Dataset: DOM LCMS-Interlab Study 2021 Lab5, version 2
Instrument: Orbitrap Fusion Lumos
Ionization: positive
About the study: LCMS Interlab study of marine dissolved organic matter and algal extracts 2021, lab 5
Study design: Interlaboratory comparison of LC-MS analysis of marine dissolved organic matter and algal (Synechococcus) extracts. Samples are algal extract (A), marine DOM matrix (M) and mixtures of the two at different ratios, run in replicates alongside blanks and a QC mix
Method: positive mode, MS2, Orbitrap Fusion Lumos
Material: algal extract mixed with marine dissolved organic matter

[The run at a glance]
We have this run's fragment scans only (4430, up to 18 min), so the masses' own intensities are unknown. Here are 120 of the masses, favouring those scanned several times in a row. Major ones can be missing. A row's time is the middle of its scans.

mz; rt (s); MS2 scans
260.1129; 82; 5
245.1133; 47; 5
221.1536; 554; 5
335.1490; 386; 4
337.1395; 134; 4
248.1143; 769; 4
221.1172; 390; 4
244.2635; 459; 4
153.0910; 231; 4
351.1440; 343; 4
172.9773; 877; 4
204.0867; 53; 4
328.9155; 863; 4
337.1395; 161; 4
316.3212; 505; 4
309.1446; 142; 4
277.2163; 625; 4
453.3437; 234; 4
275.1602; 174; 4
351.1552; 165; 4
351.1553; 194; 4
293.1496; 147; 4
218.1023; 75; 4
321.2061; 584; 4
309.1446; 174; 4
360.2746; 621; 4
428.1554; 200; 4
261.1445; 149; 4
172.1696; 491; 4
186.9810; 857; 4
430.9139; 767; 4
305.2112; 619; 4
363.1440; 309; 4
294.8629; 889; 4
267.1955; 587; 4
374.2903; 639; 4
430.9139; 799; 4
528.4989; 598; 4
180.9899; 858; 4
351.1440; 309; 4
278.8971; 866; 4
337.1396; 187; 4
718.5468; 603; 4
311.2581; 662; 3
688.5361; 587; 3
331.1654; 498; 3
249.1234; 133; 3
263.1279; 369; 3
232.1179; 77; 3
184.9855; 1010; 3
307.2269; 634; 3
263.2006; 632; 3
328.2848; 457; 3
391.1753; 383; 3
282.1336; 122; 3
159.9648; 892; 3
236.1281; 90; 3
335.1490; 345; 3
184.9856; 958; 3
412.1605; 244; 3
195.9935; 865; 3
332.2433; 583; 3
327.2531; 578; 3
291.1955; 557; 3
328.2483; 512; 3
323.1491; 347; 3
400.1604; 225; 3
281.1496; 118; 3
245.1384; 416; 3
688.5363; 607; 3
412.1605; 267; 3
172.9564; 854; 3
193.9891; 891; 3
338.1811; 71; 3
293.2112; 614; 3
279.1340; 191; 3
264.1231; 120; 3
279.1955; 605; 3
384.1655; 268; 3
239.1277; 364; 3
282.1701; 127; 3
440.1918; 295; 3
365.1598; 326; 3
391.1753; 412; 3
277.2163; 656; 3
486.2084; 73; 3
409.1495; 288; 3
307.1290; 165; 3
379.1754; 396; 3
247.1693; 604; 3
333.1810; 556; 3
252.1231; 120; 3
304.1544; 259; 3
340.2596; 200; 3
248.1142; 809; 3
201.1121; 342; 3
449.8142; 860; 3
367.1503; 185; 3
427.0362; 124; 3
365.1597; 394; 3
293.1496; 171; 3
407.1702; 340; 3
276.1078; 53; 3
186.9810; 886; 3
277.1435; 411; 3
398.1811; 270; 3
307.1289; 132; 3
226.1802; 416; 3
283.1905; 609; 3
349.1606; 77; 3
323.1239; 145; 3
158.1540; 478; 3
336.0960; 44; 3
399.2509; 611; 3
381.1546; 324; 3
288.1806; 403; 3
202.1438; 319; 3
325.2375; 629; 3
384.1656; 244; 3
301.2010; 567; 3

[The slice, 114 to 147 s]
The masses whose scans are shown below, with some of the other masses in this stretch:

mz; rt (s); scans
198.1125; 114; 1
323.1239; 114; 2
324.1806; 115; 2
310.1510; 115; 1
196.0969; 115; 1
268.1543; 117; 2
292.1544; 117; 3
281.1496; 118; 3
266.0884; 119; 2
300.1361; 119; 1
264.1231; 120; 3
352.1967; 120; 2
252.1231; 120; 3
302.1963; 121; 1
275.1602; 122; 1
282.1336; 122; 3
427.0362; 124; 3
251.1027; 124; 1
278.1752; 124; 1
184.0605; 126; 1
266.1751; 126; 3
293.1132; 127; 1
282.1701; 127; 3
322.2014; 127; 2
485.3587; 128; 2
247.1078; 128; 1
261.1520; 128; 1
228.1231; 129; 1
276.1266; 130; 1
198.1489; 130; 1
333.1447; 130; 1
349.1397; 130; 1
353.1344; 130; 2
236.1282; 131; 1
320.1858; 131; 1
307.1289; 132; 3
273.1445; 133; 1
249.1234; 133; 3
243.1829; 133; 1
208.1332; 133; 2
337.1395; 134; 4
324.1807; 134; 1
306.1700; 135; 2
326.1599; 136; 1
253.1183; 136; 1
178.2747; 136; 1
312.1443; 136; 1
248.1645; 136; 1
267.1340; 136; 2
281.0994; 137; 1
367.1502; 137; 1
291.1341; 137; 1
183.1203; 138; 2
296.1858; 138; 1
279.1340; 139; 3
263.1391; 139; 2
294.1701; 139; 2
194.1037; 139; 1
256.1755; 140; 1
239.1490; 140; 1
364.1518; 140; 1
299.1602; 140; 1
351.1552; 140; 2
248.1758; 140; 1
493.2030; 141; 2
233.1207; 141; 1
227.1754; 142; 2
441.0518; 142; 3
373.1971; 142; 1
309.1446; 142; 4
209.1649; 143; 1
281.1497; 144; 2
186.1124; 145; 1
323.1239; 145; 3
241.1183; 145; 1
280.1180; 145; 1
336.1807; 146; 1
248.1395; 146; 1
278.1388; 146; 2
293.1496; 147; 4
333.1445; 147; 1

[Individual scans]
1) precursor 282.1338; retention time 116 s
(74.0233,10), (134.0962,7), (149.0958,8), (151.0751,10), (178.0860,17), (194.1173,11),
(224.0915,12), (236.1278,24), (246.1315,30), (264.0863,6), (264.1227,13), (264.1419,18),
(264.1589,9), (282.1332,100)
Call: C14H20NO5+; most likely C14H19NO5 as [M+H]+. No structure assigned.
Peak assignments:
  m/z 74.0233 C2H4NO2+
  m/z 134.0962 C9H12N+
  m/z 149.0958 C10H13O+
  m/z 151.0751 C9H11O2+
  m/z 178.0860 C10H12NO2+
  m/z 194.1173 C11H16NO2+ (loss of C3H4O3)
  m/z 224.0915 C11H14NO4+ (loss of C3H6O)
  m/z 236.1278 C13H18NO3+ (loss of CH2O2)
  m/z 264.1227 C14H18NO4+ (loss of H2O)
  m/z 282.1332 C14H20NO5+ precursor

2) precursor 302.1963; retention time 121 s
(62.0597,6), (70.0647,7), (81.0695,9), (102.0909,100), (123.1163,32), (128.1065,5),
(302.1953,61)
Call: Tentatively CC1(C)CC(OC(=O)CCC(=O)O)CC(C)(C)N1CCO or a related isomer (C15H27NO5, [M+H]+).
Peak assignments:
  m/z 62.0597 C2H8NO+
  m/z 70.0647 C4H8N+
  m/z 81.0695 C6H9+
  m/z 102.0909 C5H12NO+
  m/z 123.1163 C9H15+
  m/z 128.1065 C7H14NO+
  m/z 302.1953 C15H28NO5+ precursor
Structure candidates for C15H27NO5 [M+H]+, most likely first:
  CC1(C)CC(OC(=O)CCC(=O)O)CC(C)(C)N1CCO 0.38
  CC1(C)CC(O)CC(C)(C)N1CCOC(=O)CCC(=O)O 0.05
  CCON1C(C)(C)CC(OC(=O)CCC(=O)O)CC1(C)C 0.04
  CC(O)N1C(C)(C)CC(OC(=O)CCC(=O)O)CC1(C)C 0.03
  other 0.50

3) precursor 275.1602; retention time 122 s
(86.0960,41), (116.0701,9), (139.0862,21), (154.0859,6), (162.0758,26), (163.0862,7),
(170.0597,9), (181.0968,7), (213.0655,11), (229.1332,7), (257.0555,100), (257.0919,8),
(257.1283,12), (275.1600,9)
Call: C12H23N2O5+; most likely C12H22N2O5 as [M+H]+. No structure assigned.

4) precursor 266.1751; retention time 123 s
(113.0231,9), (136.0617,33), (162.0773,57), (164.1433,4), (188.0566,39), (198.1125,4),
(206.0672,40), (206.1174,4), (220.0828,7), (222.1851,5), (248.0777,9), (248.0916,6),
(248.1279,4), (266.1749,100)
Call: The ion is C15H24NO3+. A better scan would help confirm this.

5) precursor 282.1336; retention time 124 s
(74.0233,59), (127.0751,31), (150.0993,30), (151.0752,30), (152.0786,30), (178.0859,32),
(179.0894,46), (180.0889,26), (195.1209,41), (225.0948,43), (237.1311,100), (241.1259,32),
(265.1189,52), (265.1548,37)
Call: The ion is C14H20NO5+. A better scan would help confirm this.

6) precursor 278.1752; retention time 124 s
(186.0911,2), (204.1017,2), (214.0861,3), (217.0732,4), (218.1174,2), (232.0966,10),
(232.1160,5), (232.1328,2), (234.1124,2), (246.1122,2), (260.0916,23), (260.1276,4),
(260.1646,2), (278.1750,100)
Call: Best ion formula, uncertain: C16H24NO3+.

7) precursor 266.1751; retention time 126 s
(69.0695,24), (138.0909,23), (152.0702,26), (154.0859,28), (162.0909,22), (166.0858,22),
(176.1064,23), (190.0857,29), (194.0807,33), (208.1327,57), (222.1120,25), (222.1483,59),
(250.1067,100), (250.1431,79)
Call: Best ion formula, uncertain: C15H24NO3+.
Peak assignments:
  m/z 69.0695 C5H9+
  m/z 138.0909 C8H12NO+
  m/z 152.0702 C8H10NO2+
  m/z 154.0859 C8H12NO2+
  m/z 162.0909 C10H12NO+
  m/z 166.0858 C9H12NO2+
  m/z 176.1064 C11H14NO+ (loss of C4H10O2)
  m/z 194.0807 C10H12NO3+ (loss of C5H12)
  m/z 208.1327 C12H18NO2+ (loss of C3H6O)
  m/z 222.1120 C12H16NO3+ (loss of C3H8)
  m/z 222.1483 C13H20NO2+ (loss of C2H4O)
  m/z 250.1431 C14H20NO3+ (loss of CH4)

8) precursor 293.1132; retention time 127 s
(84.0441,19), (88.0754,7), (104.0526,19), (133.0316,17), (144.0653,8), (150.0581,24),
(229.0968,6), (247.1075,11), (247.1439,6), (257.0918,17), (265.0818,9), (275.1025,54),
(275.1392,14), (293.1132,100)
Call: Best ion formula, uncertain: C14H17N2O5+.
Peak assignments:
  m/z 84.0441 C4H6NO+
  m/z 88.0754 C4H10NO+
  m/z 144.0653 C6H10NO3+
  m/z 229.0968 C13H13N2O2+ (loss of CH2O2 + H2O)
  m/z 247.1075 C13H15N2O3+ (loss of CH2O2)
  m/z 257.0918 C14H13N2O3+ (loss of 2 H2O)
  m/z 265.0818 C12H13N2O5+ (loss of C2H4)
  m/z 275.1025 C14H15N2O4+ (loss of H2O)
  m/z 293.1132 C14H17N2O5+ precursor

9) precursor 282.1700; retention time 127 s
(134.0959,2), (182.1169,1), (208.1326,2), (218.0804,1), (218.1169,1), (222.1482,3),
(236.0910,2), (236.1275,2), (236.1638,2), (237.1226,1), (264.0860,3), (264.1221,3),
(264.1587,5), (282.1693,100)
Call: C15H24NO4+; most likely C15H23NO4 as [M+H]+. No structure assigned.
Peak assignments:
  m/z 134.0959 C9H12N+
  m/z 182.1169 C10H16NO2+
  m/z 208.1326 C12H18NO2+ (loss of C3H6O2)
  m/z 218.1169 C13H16NO2+
  m/z 222.1482 C13H20NO2+ (loss of C2H4O2)
  m/z 236.1275 C13H18NO3+ (loss of C2H6O)
  m/z 236.1638 C14H22NO2+ (loss of CH2O2)
  m/z 264.1587 C15H22NO3+ (loss of H2O)
  m/z 282.1693 C15H24NO4+ precursor

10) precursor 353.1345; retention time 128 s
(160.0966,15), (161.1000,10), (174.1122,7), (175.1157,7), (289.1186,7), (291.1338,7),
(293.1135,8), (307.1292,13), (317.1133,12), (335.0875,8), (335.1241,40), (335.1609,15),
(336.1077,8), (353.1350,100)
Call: Best ion formula, uncertain: C16H21N2O7+.
Peak assignments:
  m/z 160.0966 C7H14NO3+
  m/z 174.1122 C8H16NO3+
  m/z 289.1186 C15H17N2O4+ (loss of CH2O2 + H2O)
  m/z 291.1338 C15H19N2O4+ (loss of CH2O3)
  m/z 293.1135 C14H17N2O5+ (loss of C2H4O2)
  m/z 317.1133 C16H17N2O5+ (loss of 2 H2O)
  m/z 336.1077 C16H18NO7+ (loss of NH3)
  m/z 353.1350 C16H21N2O7+ precursor

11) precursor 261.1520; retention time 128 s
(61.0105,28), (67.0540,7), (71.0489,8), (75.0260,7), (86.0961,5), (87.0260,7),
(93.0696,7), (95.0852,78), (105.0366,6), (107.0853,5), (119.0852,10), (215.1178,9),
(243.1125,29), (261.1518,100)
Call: Low-mass fragments fit 95.0852 C7H11+, 71.0489 C4H7O+, 67.0540 C5H7+. Formula: undetermined. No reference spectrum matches.

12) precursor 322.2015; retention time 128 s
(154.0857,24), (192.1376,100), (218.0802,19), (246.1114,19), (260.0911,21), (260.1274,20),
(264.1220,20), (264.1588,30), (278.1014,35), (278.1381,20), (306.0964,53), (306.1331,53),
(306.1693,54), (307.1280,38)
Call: Best ion formula, uncertain: C18H28NO4+.
Peak assignments:
  m/z 154.0857 C8H12NO2+
  m/z 192.1376 C12H18NO+
  m/z 260.1274 C15H18NO3+
  m/z 264.1220 C14H18NO4+ (loss of C4H10)
  m/z 264.1588 C15H22NO3+ (loss of C3H6O)
  m/z 278.1381 C15H20NO4+ (loss of C3H8)
  m/z 306.1693 C17H24NO4+ (loss of CH4)

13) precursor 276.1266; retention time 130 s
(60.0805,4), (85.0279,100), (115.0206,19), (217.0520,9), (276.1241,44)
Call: Best ion formula, uncertain: C12H22NO4S+.
Peak assignments:
  m/z 60.0805 C3H10N+
  m/z 85.0279 C4H5O2+
  m/z 115.0206 C5H7OS+
  m/z 217.0520 C9H13O4S+ (loss of C3H9N)
  m/z 276.1241 C12H22NO4S+ precursor

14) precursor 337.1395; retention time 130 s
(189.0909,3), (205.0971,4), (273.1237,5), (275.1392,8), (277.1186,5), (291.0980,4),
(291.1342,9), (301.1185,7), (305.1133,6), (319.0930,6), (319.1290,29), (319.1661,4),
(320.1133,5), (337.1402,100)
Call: Best ion formula, uncertain: C16H21N2O6+.
Peak assignments:
  m/z 189.0909 C12H13O2+
  m/z 205.0971 C11H13N2O2+
  m/z 273.1237 C15H17N2O3+ (loss of CH2O2 + H2O)
  m/z 275.1392 C15H19N2O3+ (loss of CH2O3)
  m/z 277.1186 C14H17N2O4+ (loss of C2H4O2)
  m/z 291.1342 C15H19N2O4+ (loss of CH2O2)
  m/z 301.1185 C16H17N2O4+ (loss of 2 H2O)
  m/z 305.1133 C15H17N2O5+ (loss of CH4O)
  m/z 319.1290 C16H19N2O5+ (loss of H2O)
  m/z 337.1402 C16H21N2O6+ precursor

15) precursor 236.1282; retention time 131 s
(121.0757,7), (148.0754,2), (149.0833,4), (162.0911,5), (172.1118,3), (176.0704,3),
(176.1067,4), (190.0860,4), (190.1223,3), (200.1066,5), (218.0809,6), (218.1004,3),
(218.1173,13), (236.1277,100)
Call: C13H18NO3+; most likely C13H17NO3 as [M+H]+. No structure assigned.
Peak assignments:
  m/z 148.0754 C9H10NO+ (loss of C4H8O2)
  m/z 149.0833 C9H11NO+•
  m/z 162.0911 C10H12NO+ (loss of C3H6O2)
  m/z 172.1118 C12H14N+ (loss of CH2O2 + H2O)
  m/z 176.0704 C10H10NO2+ (loss of C3H8O)
  m/z 176.1067 C11H14NO+ (loss of C2H4O2)
  m/z 190.0860 C11H12NO2+ (loss of C2H6O)
  m/z 190.1223 C12H16NO+ (loss of CH2O2)
  m/z 200.1066 C13H14NO+ (loss of 2 H2O)
  m/z 218.1173 C13H16NO2+ (loss of H2O)
  m/z 236.1277 C13H18NO3+ precursor

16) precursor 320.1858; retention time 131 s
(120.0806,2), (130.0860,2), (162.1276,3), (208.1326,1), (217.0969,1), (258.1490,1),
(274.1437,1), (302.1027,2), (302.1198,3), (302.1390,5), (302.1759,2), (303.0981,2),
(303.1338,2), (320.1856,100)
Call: C18H26NO4+; most likely C18H25NO4 as [M+H]+. No structure assigned. A better scan would help confirm this.
Peak assignments:
  m/z 120.0806 C8H10N+
  m/z 130.0860 C6H12NO2+
  m/z 162.1276 C11H16N+
  m/z 208.1326 C12H18NO2+
  m/z 258.1490 C16H20NO2+ (loss of C2H6O2)
  m/z 274.1437 C16H20NO3+ (loss of C2H6O)
  m/z 320.1856 C18H26NO4+ precursor

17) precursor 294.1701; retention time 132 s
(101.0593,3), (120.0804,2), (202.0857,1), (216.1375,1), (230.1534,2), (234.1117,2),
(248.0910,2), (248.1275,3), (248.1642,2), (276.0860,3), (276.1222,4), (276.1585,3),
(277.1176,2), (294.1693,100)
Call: Best ion formula, uncertain: C16H24NO4+.
Peak assignments:
  m/z 101.0593 C5H9O2+
  m/z 120.0804 C8H10N+
  m/z 216.1375 C14H18NO+ (loss of C2H6O3)
  m/z 230.1534 C15H20NO+ (loss of CH2O2 + H2O)
  m/z 234.1117 C13H16NO3+ (loss of C3H8O)
  m/z 248.1275 C14H18NO3+ (loss of C2H6O)
  m/z 248.1642 C15H22NO2+ (loss of CH2O2)
  m/z 276.1585 C16H22NO3+ (loss of H2O)
  m/z 294.1693 C16H24NO4+ precursor

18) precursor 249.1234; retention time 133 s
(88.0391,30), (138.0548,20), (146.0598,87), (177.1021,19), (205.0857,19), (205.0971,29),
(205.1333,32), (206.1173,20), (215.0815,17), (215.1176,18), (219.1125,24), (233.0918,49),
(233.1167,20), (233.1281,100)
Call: The ion is C13H17N2O3+. A better scan would help confirm this.
Peak assignments:
  m/z 88.0391 C3H6NO2+
  m/z 138.0548 C7H8NO2+
  m/z 146.0598 C9H8NO+
  m/z 177.1021 C10H13N2O+ (loss of C3H4O2)
  m/z 205.0857 C12H13O3+ (loss of CH4N2)
  m/z 205.0971 C11H13N2O2+ (loss of C2H4O)
  m/z 205.1333 C12H17N2O+ (loss of CO2)
  m/z 206.1173 C12H16NO2+ (loss of HNCO)
  m/z 215.0815 C12H11N2O2+
  m/z 219.1125 C12H15N2O2+ (loss of CH2O)
  m/z 233.0918 C12H13N2O3+ (loss of CH4)

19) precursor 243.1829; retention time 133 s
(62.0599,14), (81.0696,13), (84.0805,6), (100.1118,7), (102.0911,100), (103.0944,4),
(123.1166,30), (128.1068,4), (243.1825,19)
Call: Low-mass fragments fit 123.1166 C9H15+, 102.0911 C5H12NO+, 100.1118 C6H14N+, 84.0805 C5H10N+, 81.0696 C6H9+, 62.0599 C2H8NO+. Formula: undetermined. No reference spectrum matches.

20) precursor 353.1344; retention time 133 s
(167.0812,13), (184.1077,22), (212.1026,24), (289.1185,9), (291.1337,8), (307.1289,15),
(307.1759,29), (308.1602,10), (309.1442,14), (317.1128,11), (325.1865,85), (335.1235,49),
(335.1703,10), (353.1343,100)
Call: Best ion formula, uncertain: C16H21N2O7+. A better scan would help confirm this.

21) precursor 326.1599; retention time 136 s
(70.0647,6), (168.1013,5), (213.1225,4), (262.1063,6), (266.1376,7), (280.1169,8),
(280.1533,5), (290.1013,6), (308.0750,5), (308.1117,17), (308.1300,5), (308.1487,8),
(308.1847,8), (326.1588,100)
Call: Best ion formula, uncertain: C16H24NO6+.
Peak assignments:
  m/z 70.0647 C4H8N+
  m/z 168.1013 C9H14NO2+
  m/z 262.1063 C14H16NO4+
  m/z 266.1376 C14H20NO4+ (loss of C2H4O2)
  m/z 280.1169 C14H18NO5+ (loss of C2H6O)
  m/z 280.1533 C15H22NO4+ (loss of CH2O2)
  m/z 308.1487 C16H22NO5+ (loss of H2O)
  m/z 326.1588 C16H24NO6+ precursor

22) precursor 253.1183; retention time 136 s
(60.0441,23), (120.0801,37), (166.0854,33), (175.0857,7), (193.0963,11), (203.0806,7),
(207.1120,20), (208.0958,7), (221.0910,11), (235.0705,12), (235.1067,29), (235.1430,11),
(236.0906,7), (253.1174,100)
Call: Tentatively Ser-phe, NC(CO)C(=O)NC(Cc1ccccc1)C(=O)O or a related isomer (C12H16N2O4, [M+H]+).
Peak assignments:
  m/z 60.0441 C2H6NO+
  m/z 120.0801 C8H10N+
  m/z 166.0854 C9H12NO2+ (loss of C3H5NO2)
  m/z 175.0857 C10H11N2O+ (loss of C2H6O3)
  m/z 193.0963 C10H13N2O2+ (loss of C2H4O2)
  m/z 203.0806 C11H11N2O2+
  m/z 207.1120 C11H15N2O2+ (loss of CH2O2)
  m/z 208.0958 C11H14NO3+ (loss of CH3NO)
  m/z 221.0910 C11H13N2O3+ (loss of CH4O)
  m/z 235.1067 C12H15N2O3+ (loss of H2O)
  m/z 236.0906 C12H14NO4+ (loss of NH3)
  m/z 253.1174 C12H17N2O4+ precursor

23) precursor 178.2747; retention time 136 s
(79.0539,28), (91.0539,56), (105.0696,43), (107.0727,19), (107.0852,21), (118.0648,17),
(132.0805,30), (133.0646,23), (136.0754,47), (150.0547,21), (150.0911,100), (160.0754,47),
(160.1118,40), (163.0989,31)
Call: Formula: undetermined. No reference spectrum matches.

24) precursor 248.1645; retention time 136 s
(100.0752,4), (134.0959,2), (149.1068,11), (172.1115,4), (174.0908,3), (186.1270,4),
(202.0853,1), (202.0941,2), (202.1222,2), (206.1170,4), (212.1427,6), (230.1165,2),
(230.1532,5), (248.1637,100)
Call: The ion is C15H22NO2+.
Peak assignments:
  m/z 100.0752 C5H10NO+
  m/z 134.0959 C9H12N+
  m/z 172.1115 C12H14N+ (loss of C3H8O2)
  m/z 174.0908 C11H12NO+ (loss of C4H10O)
  m/z 186.1270 C13H16N+ (loss of C2H6O2)
  m/z 202.1222 C13H16NO+ (loss of C2H6O)
  m/z 206.1170 C12H16NO2+ (loss of C3H6)
  m/z 212.1427 C15H18N+ (loss of 2 H2O)
  m/z 230.1532 C15H20NO+ (loss of H2O)
  m/z 248.1637 C15H22NO2+ precursor

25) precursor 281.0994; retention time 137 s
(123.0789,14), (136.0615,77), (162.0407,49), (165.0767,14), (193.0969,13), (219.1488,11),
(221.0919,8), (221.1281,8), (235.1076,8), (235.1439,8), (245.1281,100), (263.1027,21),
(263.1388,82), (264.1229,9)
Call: Best ion formula, uncertain: C10H13N6O4+.

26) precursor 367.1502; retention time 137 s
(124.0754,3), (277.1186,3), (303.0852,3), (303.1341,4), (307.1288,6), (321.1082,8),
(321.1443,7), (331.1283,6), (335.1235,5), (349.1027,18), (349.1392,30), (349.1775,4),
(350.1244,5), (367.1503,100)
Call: The ion is C17H23N2O7+. A better scan would help confirm this.
Peak assignments:
  m/z 124.0754 C7H10NO+
  m/z 277.1186 C14H17N2O4+ (loss of C3H6O3)
  m/z 303.0852 C16H15O6+
  m/z 303.1341 C16H19N2O4+ (loss of CH2O2 + H2O)
  m/z 307.1288 C15H19N2O5+ (loss of C2H4O2)
  m/z 321.1082 C15H17N2O6+ (loss of C2H6O)
  m/z 321.1443 C16H21N2O5+ (loss of CH2O2)
  m/z 331.1283 C17H19N2O5+ (loss of 2 H2O)
  m/z 335.1235 C16H19N2O6+ (loss of CH4O)
  m/z 349.1392 C17H21N2O6+ (loss of H2O)
  m/z 367.1503 C17H23N2O7+ precursor

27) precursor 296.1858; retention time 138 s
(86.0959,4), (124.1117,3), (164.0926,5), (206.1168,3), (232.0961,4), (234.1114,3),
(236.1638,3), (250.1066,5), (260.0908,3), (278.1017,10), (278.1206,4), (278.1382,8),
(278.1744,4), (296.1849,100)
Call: Best ion formula, uncertain: C16H26NO4+. Another ion of the same compound would help confirm this.

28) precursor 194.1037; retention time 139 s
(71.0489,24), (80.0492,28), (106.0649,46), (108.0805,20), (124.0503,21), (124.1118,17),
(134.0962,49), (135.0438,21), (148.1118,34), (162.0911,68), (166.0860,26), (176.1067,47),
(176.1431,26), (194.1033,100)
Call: Best ion formula, uncertain: C8H12N5O+.

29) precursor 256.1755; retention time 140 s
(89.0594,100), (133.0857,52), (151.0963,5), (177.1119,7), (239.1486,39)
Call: pentaethylene glycol, OCCOCCOCCOCCOCCO; C10H22O6, [M+NH4]+. No standard was run. Likely class: Organooxygen compounds.
Peak assignments:
  m/z 89.0594 C4H9O2+ from *CCOCCO
  m/z 133.0857 C6H13O3+ from *CCOCCOCCO
  m/z 151.0963 C6H15O4+ from *OCCOCCOCCO
  m/z 177.1119 C8H17O4+ from *CCOCCOCCOCCO
  m/z 239.1486 C10H23O6+ (loss of NH3)
Structure candidates for C10H22O6 [M+NH4]+, most likely first:
  pentaethylene glycol, OCCOCCOCCOCCOCCO 0.91
  other 0.09

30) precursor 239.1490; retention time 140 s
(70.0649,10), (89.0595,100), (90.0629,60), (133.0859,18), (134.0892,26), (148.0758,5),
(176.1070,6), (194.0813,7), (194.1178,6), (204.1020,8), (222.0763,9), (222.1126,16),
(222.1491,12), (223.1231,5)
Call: Comes out with scan 29, and the two masses fit one molecule, C10H22O6, as [M+NH4]+ there and [M+H]+ here. Without that clue: Low-mass fragments fit 133.0859 C6H13O3+, 89.0595 C4H9O2+, 70.0649 C4H8N+. Commonly read as 133.0859 (polyethylene glycol unit), 89.0595 (polyethylene glycol unit), though other structures fit. Formula: undetermined. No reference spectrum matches.

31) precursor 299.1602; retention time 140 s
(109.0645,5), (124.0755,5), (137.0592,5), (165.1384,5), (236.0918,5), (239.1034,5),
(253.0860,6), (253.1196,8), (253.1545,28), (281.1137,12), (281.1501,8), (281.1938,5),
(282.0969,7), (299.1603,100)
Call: Best ion formula, uncertain: C14H23N2O5+.
Peak assignments:
  m/z 109.0645 C7H9O+
  m/z 124.0755 C7H10NO+
  m/z 137.0592 C8H9O2+
  m/z 165.1384 C10H17N2+
  m/z 236.0918 C12H14NO4+
  m/z 253.1545 C13H21N2O3+ (loss of CH2O2)
  m/z 299.1603 C14H23N2O5+ precursor

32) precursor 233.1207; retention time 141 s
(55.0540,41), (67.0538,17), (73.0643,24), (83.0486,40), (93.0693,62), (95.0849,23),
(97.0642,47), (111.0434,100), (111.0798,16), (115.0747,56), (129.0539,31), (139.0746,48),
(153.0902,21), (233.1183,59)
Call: Tentative formulas, best first: C11H21O3S+ 0.85. Assuming C11H21O3S+: peaks explained: 153.0902 C9H13O2+, 139.0746 C8H11O2+, 129.0539 C6H9O3+, 115.0747 C6H11O2+, 111.0798 C7H11O+, 111.0434 C6H7O2+, 97.0642 C6H9O+, 95.0849 C7H11+, 93.0693 C7H9+, 83.0486 C5H7O+, 73.0643 C4H9O+, 67.0538 C5H7+, 55.0540 C4H7+. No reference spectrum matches.

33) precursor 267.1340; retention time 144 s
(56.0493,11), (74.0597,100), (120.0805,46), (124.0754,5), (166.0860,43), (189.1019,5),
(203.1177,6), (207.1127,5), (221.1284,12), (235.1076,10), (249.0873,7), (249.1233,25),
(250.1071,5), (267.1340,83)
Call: Level 3: C13H18N2O4 | [M+H]+ | H-Thr-Phe-OH or isomer | c1(CC(NC(=O)C(N)C(C)O)C(=O)O)ccccc1.
Peak assignments:
  m/z 56.0493 C3H6N+
  m/z 74.0597 C3H8NO+
  m/z 120.0805 C8H10N+
  m/z 166.0860 C9H12NO2+
  m/z 203.1177 C12H15N2O+ (loss of CH2O2 + H2O)
  m/z 221.1284 C12H17N2O2+ (loss of CH2O2)
  m/z 249.1233 C13H17N2O3+ (loss of H2O)
  m/z 267.1340 C13H19N2O4+ precursor

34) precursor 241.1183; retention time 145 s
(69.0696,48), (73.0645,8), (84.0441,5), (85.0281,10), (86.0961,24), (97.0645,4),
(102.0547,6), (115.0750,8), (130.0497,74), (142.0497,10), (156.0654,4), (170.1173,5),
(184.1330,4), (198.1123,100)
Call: Best ion formula, uncertain: C11H17N2O4+.
Peak assignments:
  m/z 69.0696 C5H9+
  m/z 73.0645 C4H9O+
  m/z 84.0441 C4H6NO+
  m/z 85.0281 C4H5O2+
  m/z 86.0961 C5H12N+
  m/z 97.0645 C6H9O+
  m/z 102.0547 C4H8NO2+
  m/z 115.0750 C6H11O2+
  m/z 130.0497 C5H8NO3+
  m/z 142.0497 C6H8NO3+ (loss of C5H9NO)
  m/z 156.0654 C7H10NO3+ (loss of C4H7NO)
  m/z 170.1173 C9H16NO2+ (loss of C2HNO2)
  m/z 198.1123 C10H16NO3+ (loss of HNCO)

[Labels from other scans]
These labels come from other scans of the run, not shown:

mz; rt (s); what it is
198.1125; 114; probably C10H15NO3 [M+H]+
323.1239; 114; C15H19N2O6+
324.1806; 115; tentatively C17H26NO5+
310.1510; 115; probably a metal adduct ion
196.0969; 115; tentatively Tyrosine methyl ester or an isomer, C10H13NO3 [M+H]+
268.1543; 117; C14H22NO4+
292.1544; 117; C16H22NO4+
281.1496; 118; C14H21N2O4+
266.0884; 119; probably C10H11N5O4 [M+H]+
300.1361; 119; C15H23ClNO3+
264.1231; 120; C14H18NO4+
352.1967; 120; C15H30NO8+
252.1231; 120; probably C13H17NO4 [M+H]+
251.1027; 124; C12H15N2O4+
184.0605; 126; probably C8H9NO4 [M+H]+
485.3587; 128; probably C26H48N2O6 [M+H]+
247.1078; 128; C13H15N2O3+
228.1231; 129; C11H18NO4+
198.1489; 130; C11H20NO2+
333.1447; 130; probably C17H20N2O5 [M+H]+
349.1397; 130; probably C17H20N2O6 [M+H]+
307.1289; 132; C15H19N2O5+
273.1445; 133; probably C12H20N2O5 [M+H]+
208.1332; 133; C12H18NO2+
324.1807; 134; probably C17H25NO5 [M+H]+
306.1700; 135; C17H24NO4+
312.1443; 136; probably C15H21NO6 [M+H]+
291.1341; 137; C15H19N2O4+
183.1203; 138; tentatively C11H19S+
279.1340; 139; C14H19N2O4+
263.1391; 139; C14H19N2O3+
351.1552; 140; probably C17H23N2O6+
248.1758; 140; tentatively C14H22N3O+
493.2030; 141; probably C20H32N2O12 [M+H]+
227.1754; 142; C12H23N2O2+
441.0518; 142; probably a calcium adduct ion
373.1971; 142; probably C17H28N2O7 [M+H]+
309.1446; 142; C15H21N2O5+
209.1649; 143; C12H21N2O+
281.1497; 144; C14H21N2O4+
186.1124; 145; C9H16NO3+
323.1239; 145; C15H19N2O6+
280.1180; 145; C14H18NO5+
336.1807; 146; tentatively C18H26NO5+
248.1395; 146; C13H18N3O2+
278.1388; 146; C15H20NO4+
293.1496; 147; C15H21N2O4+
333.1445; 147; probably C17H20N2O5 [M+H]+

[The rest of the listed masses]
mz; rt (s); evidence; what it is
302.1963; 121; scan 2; tentatively CC1(C)CC(OC(=O)CCC(=O)O)CC(C)(C)N1CCO or an isomer, C15H27NO5 [M+H]+, usually a lab contaminant
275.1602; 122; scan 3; probably C12H22N2O5 [M+H]+
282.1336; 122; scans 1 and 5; probably C14H19NO5 [M+H]+
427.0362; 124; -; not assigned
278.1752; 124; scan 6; tentatively C16H24NO3+
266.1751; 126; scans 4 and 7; probably C15H24NO3+
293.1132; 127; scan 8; tentatively C14H17N2O5+
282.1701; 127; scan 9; probably C15H23NO4 [M+H]+
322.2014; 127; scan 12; tentatively C18H28NO4+
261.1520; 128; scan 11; not assigned
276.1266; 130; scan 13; tentatively C12H22NO4S+
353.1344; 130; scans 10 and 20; tentatively C16H21N2O7+
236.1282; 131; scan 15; probably C13H17NO3 [M+H]+
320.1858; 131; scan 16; probably C18H25NO4 [M+H]+
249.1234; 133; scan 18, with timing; probably [M+H-H2O]+ of the molecule that gives 267.1340 (tentatively H-Thr-Phe-OH or an isomer)
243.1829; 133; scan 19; not assigned
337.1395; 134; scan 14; tentatively C16H21N2O6+
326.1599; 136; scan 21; tentatively C16H24NO6+
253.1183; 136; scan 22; tentatively Ser-phe or an isomer, C12H16N2O4 [M+H]+
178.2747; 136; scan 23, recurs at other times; not assigned (perhaps background, or a peak's tail)
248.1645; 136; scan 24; C15H22NO2+
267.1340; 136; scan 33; tentatively H-Thr-Phe-OH or an isomer, C13H18N2O4 [M+H]+
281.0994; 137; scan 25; tentatively C10H13N6O4+
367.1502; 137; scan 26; probably C17H23N2O7+
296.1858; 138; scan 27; tentatively C16H26NO4+
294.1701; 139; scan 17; tentatively C16H24NO4+
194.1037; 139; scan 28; tentatively C8H12N5O+
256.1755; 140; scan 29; pentaethylene glycol, C10H22O6 [M+NH4]+, usually a lab contaminant
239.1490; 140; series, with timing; probably [M+H]+ of the molecule that gives 256.1755 (pentaethylene glycol), usually a lab contaminant
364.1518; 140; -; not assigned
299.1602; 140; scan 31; tentatively C14H23N2O5+
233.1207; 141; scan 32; not assigned
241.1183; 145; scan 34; tentatively C11H17N2O4+

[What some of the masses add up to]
- At 136 s, 2 masses probably come from one molecule, tentatively H-Thr-Phe-OH or an isomer (C13H18N2O4): 267.1340 [M+H]+ and 249.1234 [M+H-H2O]+.
- At 140 s, 2 masses probably come from one molecule, pentaethylene glycol (C10H22O6), usually a lab contaminant: 256.1755 [M+NH4]+ and 239.1490 [M+H]+.